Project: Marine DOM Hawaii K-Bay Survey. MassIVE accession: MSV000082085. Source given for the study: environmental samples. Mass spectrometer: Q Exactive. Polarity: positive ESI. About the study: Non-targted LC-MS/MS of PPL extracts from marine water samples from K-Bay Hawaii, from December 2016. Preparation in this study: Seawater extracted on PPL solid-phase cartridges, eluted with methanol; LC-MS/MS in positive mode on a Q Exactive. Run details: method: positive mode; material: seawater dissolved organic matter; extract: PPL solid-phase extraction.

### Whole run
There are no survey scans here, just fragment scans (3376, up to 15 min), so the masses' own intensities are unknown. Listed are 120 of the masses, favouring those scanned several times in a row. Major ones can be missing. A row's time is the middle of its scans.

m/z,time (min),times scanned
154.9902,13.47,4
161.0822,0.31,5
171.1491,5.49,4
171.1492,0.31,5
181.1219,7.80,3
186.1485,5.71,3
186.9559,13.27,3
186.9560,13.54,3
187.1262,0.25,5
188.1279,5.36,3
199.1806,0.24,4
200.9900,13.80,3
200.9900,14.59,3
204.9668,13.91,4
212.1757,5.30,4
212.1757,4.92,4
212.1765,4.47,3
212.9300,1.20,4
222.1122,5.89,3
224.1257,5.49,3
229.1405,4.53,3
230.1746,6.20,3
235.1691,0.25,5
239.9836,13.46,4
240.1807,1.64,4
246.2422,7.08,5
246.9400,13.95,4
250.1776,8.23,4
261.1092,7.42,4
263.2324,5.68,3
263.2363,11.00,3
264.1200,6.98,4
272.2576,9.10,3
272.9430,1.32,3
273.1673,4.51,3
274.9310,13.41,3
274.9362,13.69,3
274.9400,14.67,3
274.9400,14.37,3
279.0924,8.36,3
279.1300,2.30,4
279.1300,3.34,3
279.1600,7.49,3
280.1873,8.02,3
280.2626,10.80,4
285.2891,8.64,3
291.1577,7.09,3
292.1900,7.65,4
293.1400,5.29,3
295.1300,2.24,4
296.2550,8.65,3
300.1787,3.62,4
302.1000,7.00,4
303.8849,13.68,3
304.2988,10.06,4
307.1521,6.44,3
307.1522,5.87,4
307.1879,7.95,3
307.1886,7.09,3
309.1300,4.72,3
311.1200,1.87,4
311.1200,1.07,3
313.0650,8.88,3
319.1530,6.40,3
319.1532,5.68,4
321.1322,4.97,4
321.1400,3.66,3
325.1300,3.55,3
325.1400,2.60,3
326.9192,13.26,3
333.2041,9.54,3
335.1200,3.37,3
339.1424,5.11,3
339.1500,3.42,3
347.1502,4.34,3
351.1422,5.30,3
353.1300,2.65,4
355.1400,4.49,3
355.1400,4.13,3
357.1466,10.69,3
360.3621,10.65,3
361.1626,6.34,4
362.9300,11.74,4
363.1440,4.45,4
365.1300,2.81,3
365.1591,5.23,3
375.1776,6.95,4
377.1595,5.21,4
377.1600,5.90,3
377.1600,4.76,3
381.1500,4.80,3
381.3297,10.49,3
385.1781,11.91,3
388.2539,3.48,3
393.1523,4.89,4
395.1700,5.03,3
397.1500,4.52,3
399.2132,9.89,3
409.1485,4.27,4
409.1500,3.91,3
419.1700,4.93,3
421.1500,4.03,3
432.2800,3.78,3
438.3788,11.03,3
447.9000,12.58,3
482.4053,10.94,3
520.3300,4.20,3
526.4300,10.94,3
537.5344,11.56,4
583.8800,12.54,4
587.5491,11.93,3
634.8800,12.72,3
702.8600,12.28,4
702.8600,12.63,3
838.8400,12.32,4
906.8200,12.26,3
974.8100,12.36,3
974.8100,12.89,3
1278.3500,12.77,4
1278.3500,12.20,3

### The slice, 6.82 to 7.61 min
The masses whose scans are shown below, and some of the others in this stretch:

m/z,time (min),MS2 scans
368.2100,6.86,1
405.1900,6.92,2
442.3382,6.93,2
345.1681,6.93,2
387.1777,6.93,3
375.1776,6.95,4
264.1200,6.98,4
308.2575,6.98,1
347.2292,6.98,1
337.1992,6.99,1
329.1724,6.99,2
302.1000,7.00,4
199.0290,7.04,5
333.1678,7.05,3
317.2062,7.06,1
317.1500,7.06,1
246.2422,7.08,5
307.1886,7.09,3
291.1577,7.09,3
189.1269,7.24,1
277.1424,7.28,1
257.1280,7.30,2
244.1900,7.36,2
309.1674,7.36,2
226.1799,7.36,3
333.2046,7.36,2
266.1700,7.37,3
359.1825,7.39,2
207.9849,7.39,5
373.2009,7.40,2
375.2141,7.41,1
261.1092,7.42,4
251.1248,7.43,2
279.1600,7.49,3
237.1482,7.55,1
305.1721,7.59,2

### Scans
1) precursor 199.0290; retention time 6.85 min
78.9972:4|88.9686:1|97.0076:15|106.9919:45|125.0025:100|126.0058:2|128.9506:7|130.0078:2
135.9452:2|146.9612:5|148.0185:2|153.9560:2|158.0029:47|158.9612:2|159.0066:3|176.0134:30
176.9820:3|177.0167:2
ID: Reads as inorganic or metal-containing ion. This scan alone may not settle the call. Confidence 0.78.

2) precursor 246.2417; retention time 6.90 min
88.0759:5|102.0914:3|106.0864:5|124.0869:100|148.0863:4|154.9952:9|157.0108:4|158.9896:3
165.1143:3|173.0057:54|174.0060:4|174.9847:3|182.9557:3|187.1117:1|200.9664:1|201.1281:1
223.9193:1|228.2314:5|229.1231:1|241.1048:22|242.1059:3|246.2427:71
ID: The ion is C14H32NO2+.

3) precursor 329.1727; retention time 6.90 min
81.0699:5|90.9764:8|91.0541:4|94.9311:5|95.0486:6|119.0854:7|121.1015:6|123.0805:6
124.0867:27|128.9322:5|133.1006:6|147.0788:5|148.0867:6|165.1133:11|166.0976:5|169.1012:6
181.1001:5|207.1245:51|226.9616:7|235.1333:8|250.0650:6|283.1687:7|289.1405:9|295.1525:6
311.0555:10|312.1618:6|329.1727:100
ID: Best ion formula, uncertain: C18H26NaO4+. This scan alone may not settle the call.

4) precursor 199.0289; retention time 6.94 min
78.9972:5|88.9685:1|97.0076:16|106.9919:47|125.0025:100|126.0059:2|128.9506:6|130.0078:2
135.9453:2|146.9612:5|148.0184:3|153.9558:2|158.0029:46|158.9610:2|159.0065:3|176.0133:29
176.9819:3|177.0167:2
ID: Reads as inorganic or metal-containing ion. This scan alone may not settle the call. Confidence 0.78.

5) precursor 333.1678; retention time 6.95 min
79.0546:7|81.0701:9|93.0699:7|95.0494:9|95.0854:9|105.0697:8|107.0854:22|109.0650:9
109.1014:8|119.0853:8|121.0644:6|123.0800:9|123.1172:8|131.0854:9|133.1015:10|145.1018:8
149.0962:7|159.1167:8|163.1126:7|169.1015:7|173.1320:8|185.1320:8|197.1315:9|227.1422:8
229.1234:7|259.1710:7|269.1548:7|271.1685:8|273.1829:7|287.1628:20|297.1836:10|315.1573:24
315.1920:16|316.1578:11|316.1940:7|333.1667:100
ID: Neutral losses: H2O to 315.1573, CH2O2 to 287.1628. Small ions: 173.1320 C13H17+, 169.1015 C13H13+, 159.1167 C12H15+, 149.0962 C10H13O+, 145.1018 C11H13+, 133.1015 C10H13+, 131.0854 C10H11+, 123.1172 C9H15+, 119.0853 C9H11+, 109.1014 C8H13+, 109.0650 C7H9O+, 107.0854 C8H11+, 105.0697 C8H9+, 95.0854 C7H11+, 95.0494 C6H7O+, 93.0699 C7H9+, 81.0701 C6H9+, 79.0546 C6H7+.

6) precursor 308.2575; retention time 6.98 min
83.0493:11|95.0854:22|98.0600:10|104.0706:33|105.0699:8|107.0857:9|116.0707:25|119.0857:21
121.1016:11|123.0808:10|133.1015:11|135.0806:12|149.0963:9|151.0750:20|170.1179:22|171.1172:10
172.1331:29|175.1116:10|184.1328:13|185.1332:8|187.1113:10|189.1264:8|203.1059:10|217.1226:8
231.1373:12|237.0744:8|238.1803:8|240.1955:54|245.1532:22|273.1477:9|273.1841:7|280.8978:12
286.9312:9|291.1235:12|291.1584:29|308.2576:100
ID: Best ion formula, uncertain: C19H34NO2+. Confidence 0.88.
Annotated peaks: 308.2576 C19H34NO2+ (precursor); 240.1955 C14H26NO2+ (loss of C5H8); 238.1803 C14H24NO2+ (loss of C5H10); 184.1328 C10H18NO2+ (loss of C9H16); 172.1331 C9H18NO2+ (loss of C10H16); 170.1179 C9H16NO2+ (loss of C10H18); 151.0750 C9H11O2+ (loss of C10H23N); 149.0963 C10H13O+ (loss of C9H21NO); 135.0806 C9H11O+ (loss of C10H23NO); 133.1015 C10H13+ (loss of C9H21NO2); 123.0808 C8H11O+ (loss of C11H23NO); 121.1016 C9H13+ (loss of C10H21NO2); 119.0857 C9H11+ (loss of C10H23NO2); 116.0707 C5H10NO2+ (loss of C14H24); 107.0857 C8H11+; 105.0699 C8H9+; 104.0706 C4H10NO2+; 98.0600 C5H8NO+; 95.0854 C7H11+; 83.0493 C5H7O+

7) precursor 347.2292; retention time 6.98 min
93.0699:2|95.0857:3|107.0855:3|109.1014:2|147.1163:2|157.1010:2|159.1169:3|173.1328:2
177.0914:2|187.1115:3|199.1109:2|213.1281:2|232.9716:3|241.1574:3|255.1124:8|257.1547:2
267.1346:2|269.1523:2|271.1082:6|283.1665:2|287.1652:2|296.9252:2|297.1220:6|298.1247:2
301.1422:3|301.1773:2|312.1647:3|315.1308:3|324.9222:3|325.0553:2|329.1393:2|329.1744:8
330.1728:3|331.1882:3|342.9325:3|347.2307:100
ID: Small ions: 147.1163 C11H15+, 109.1014 C8H13+, 107.0855 C8H11+, 95.0857 C7H11+, 93.0699 C7H9+.

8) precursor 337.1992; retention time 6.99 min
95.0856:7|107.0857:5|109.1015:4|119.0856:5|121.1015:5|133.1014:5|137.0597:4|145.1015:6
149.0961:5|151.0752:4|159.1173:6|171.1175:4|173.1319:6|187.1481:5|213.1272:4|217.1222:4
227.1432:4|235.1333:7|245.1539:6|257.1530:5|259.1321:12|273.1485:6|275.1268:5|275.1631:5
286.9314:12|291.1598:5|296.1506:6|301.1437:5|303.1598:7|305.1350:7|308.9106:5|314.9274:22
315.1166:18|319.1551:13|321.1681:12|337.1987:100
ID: Small ions: 173.1319 C13H17+, 171.1175 C13H15+, 159.1173 C12H15+, 149.0961 C10H13O+, 145.1015 C11H13+, 133.1014 C10H13+, 121.1015 C9H13+, 119.0856 C9H11+, 109.1015 C8H13+, 107.0857 C8H11+, 95.0856 C7H11+.

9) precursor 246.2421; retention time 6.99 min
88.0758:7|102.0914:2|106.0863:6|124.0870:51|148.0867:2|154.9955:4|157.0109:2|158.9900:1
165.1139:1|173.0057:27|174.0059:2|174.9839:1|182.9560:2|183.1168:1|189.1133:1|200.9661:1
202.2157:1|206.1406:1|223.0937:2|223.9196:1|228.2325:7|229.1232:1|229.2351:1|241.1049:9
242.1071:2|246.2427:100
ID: The ion is C14H32NO2+.

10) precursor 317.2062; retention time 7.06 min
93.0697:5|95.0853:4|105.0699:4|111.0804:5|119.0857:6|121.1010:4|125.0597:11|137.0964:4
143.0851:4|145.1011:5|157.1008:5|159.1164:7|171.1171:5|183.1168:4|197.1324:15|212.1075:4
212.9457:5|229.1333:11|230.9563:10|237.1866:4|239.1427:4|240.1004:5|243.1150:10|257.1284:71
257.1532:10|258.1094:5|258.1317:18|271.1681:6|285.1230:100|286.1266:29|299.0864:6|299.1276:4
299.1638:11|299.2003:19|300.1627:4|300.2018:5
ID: Small ions: 145.1011 C11H13+, 125.0597 C7H9O2+, 119.0857 C9H11+, 93.0697 C7H9+.

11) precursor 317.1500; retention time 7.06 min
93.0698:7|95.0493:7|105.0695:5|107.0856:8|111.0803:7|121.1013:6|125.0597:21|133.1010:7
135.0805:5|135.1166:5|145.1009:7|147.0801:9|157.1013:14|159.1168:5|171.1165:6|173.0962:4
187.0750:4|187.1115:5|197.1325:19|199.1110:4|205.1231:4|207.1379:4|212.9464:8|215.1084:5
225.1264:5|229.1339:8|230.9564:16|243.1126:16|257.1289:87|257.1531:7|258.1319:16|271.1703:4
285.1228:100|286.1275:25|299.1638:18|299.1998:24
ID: Likely formula C17H20N2O4 ([M+H]+, ion C17H21N2O4+). Confidence 0.77.
Annotated peaks: 285.1228 C16H17N2O3+ (loss of CH4O); 257.1289 C15H17N2O2+ (loss of C2H4O2); 243.1126 C14H15N2O2+ (loss of C3H6O2); 229.1339 C14H17N2O+ (loss of C3H4O3); 207.1379 C13H19O2+ (loss of C4H2N2O2); 205.1231 C13H17O2+ (loss of C4H4N2O2); 199.1110 C14H15O+ (loss of C3H6N2O3); 197.1325 C15H17+ (loss of C2H4N2O4); 187.1115 C13H15O+ (loss of C4H6N2O3); 187.0750 C12H11O2+ (loss of C5H10N2O2); 173.0962 C12H13O+ (loss of C5H8N2O3); 171.1165 C13H15+ (loss of C4H6N2O4); 159.1168 C12H15+ (loss of C5H6N2O4); 157.1013 C12H13+ (loss of C5H8N2O4); 147.0801 C10H11O+ (loss of C7H10N2O3); 145.1009 C11H13+ (loss of C6H8N2O4); 135.1166 C10H15+ (loss of C7H6N2O4); 135.0805 C9H11O+ (loss of C8H10N2O3); 133.1010 C10H13+ (loss of C7H8N2O4); 125.0597 C7H9O2+ (loss of C10H12N2O2); 121.1013 C9H13+ (loss of C8H8N2O4); 111.0803 C7H11O+; 107.0856 C8H11+; 105.0695 C8H9+; 95.0493 C6H7O+; 93.0698 C7H9+

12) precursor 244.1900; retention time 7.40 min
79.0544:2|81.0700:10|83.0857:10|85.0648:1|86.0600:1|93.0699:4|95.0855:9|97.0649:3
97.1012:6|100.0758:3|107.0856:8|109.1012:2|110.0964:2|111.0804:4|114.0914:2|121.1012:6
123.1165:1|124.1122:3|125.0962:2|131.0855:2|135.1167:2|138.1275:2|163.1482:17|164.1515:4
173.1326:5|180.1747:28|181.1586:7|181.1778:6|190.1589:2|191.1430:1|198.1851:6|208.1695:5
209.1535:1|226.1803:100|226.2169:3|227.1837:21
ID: Likely formula C13H25NO3 ([M+H]+, ion C13H26NO3+). Confidence 0.97.
Chance of each structure for C13H25NO3 [M+H]+: 13-amino-13-oxotridecanoic acid, NC(=O)CCCCCCCCCCCC(=O)O (in silico) (21%); not listed (79%)
Annotated peaks: 226.1803 C13H24NO2+ (loss of H2O); 208.1695 C13H22NO+ (loss of 2 H2O); 198.1851 C12H24NO+ (loss of CH2O2); 181.1586 C12H21O+ (loss of CH5NO2); 180.1747 C12H22N+ (loss of CH2O2 + H2O); 173.1326 C13H17+; 163.1482 C12H19+; 121.1012 C9H13+; 111.0804 C7H11O+ (loss of C6H15NO2); 107.0856 C8H11+; 97.1012 C7H13+ (loss of C6H13NO3); 95.0855 C7H11+ (loss of C6H15NO3); 83.0857 C6H11+ (loss of C7H15NO3); 81.0700 C6H9+ (loss of C7H17NO3)

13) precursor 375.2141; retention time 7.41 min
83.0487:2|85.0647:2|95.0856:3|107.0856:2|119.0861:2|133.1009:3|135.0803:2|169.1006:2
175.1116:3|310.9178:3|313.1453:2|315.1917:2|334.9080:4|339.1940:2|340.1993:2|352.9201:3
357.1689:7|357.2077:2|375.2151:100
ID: Best ion formula, uncertain: C20H32NaO5+.

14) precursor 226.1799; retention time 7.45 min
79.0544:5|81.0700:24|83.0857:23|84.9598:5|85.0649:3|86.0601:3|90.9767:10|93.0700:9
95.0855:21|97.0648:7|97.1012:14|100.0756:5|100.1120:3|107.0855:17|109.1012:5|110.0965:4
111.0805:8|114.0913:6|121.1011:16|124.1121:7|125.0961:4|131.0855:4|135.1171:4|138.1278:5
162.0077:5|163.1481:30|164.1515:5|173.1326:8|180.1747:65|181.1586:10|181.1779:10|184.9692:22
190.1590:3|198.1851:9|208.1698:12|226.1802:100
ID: Comes out with scan 12, and together they fit one molecule, C13H25NO3, as [M+H]+ there and [M+H-H2O]+ here. That would make the ion C13H24NO2+.
Annotated peaks: 226.1802 C13H24NO2+ (precursor); 208.1698 C13H22NO+ (loss of H2O); 190.1590 C13H20N+ (loss of 2 H2O); 181.1586 C12H21O+ (loss of CH3NO); 180.1747 C12H22N+ (loss of CH2O2); 173.1326 C13H17+ (loss of 2 H2O + NH3); 163.1481 C12H19+ (loss of CH5NO2); 138.1278 C9H16N+ (loss of C4H8O2); 135.1171 C10H15+ (loss of C3H9NO2); 131.0855 C10H11+; 125.0961 C8H13O+ (loss of C5H11NO); 124.1121 C8H14N+ (loss of C5H10O2); 121.1011 C9H13+ (loss of C4H11NO2); 114.0913 C6H12NO+ (loss of C7H12O); 111.0805 C7H11O+ (loss of C6H13NO); 110.0965 C7H12N+ (loss of C6H12O2); 109.1012 C8H13+ (loss of C5H11NO2); 107.0855 C8H11+ (loss of C5H13NO2); 100.0756 C5H10NO+ (loss of C8H14O); 97.1012 C7H13+ (loss of C6H11NO2); 97.0648 C6H9O+ (loss of C7H15NO); 95.0855 C7H11+ (loss of C6H13NO2); 93.0700 C7H9+ (loss of C6H15NO2); 85.0649 C5H9O+ (loss of C8H15NO); 83.0857 C6H11+ (loss of C7H13NO2); 81.0700 C6H9+ (loss of C7H15NO2); 79.0544 C6H7+ (loss of C7H17NO2)

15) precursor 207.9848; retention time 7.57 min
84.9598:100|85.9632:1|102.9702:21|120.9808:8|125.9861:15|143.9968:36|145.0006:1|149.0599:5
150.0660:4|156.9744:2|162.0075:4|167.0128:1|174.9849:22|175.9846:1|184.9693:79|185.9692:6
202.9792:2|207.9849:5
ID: Reads as inorganic or metal-containing ion. Confidence 0.80.

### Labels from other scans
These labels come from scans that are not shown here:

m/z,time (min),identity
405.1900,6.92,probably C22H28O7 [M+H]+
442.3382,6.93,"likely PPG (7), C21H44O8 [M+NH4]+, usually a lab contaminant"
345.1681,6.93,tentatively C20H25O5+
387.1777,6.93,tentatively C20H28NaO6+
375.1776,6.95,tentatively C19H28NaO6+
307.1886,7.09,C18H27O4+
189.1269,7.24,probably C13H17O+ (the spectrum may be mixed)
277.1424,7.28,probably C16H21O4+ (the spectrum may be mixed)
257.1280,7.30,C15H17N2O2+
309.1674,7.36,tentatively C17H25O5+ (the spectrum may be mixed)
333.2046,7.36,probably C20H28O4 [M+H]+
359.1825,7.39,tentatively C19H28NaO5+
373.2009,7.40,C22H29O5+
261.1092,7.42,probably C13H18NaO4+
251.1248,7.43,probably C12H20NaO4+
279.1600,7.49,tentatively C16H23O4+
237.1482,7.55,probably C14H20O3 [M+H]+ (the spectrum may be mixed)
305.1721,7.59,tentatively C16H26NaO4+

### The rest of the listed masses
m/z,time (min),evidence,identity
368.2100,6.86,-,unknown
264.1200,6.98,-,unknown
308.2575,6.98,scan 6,tentatively C19H34NO2+
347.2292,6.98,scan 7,unknown
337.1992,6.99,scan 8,unknown
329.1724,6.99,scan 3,tentatively C18H26NaO4+
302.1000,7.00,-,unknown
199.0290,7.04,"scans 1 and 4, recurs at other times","probably an inorganic or metal-containing ion (perhaps background, or a peak's tail)"
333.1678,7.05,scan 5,unknown
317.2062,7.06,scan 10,unknown
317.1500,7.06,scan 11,probably C17H20N2O4 [M+H]+
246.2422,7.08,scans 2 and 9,probably C14H32NO2+
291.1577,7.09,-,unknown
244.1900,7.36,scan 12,probably C13H25NO3 [M+H]+
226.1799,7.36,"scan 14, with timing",probably [M+H-H2O]+ of the molecule that gives 244.1900 (C13H25NO3)
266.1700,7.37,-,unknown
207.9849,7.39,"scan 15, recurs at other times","probably an inorganic or metal-containing ion (perhaps background, or a peak's tail)"
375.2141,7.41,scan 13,tentatively C20H32NaO5+

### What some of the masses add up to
- At 7.36 min, 2 masses probably come from one molecule, C13H25NO3: 244.1900 [M+H]+ and 226.1799 [M+H-H2O]+.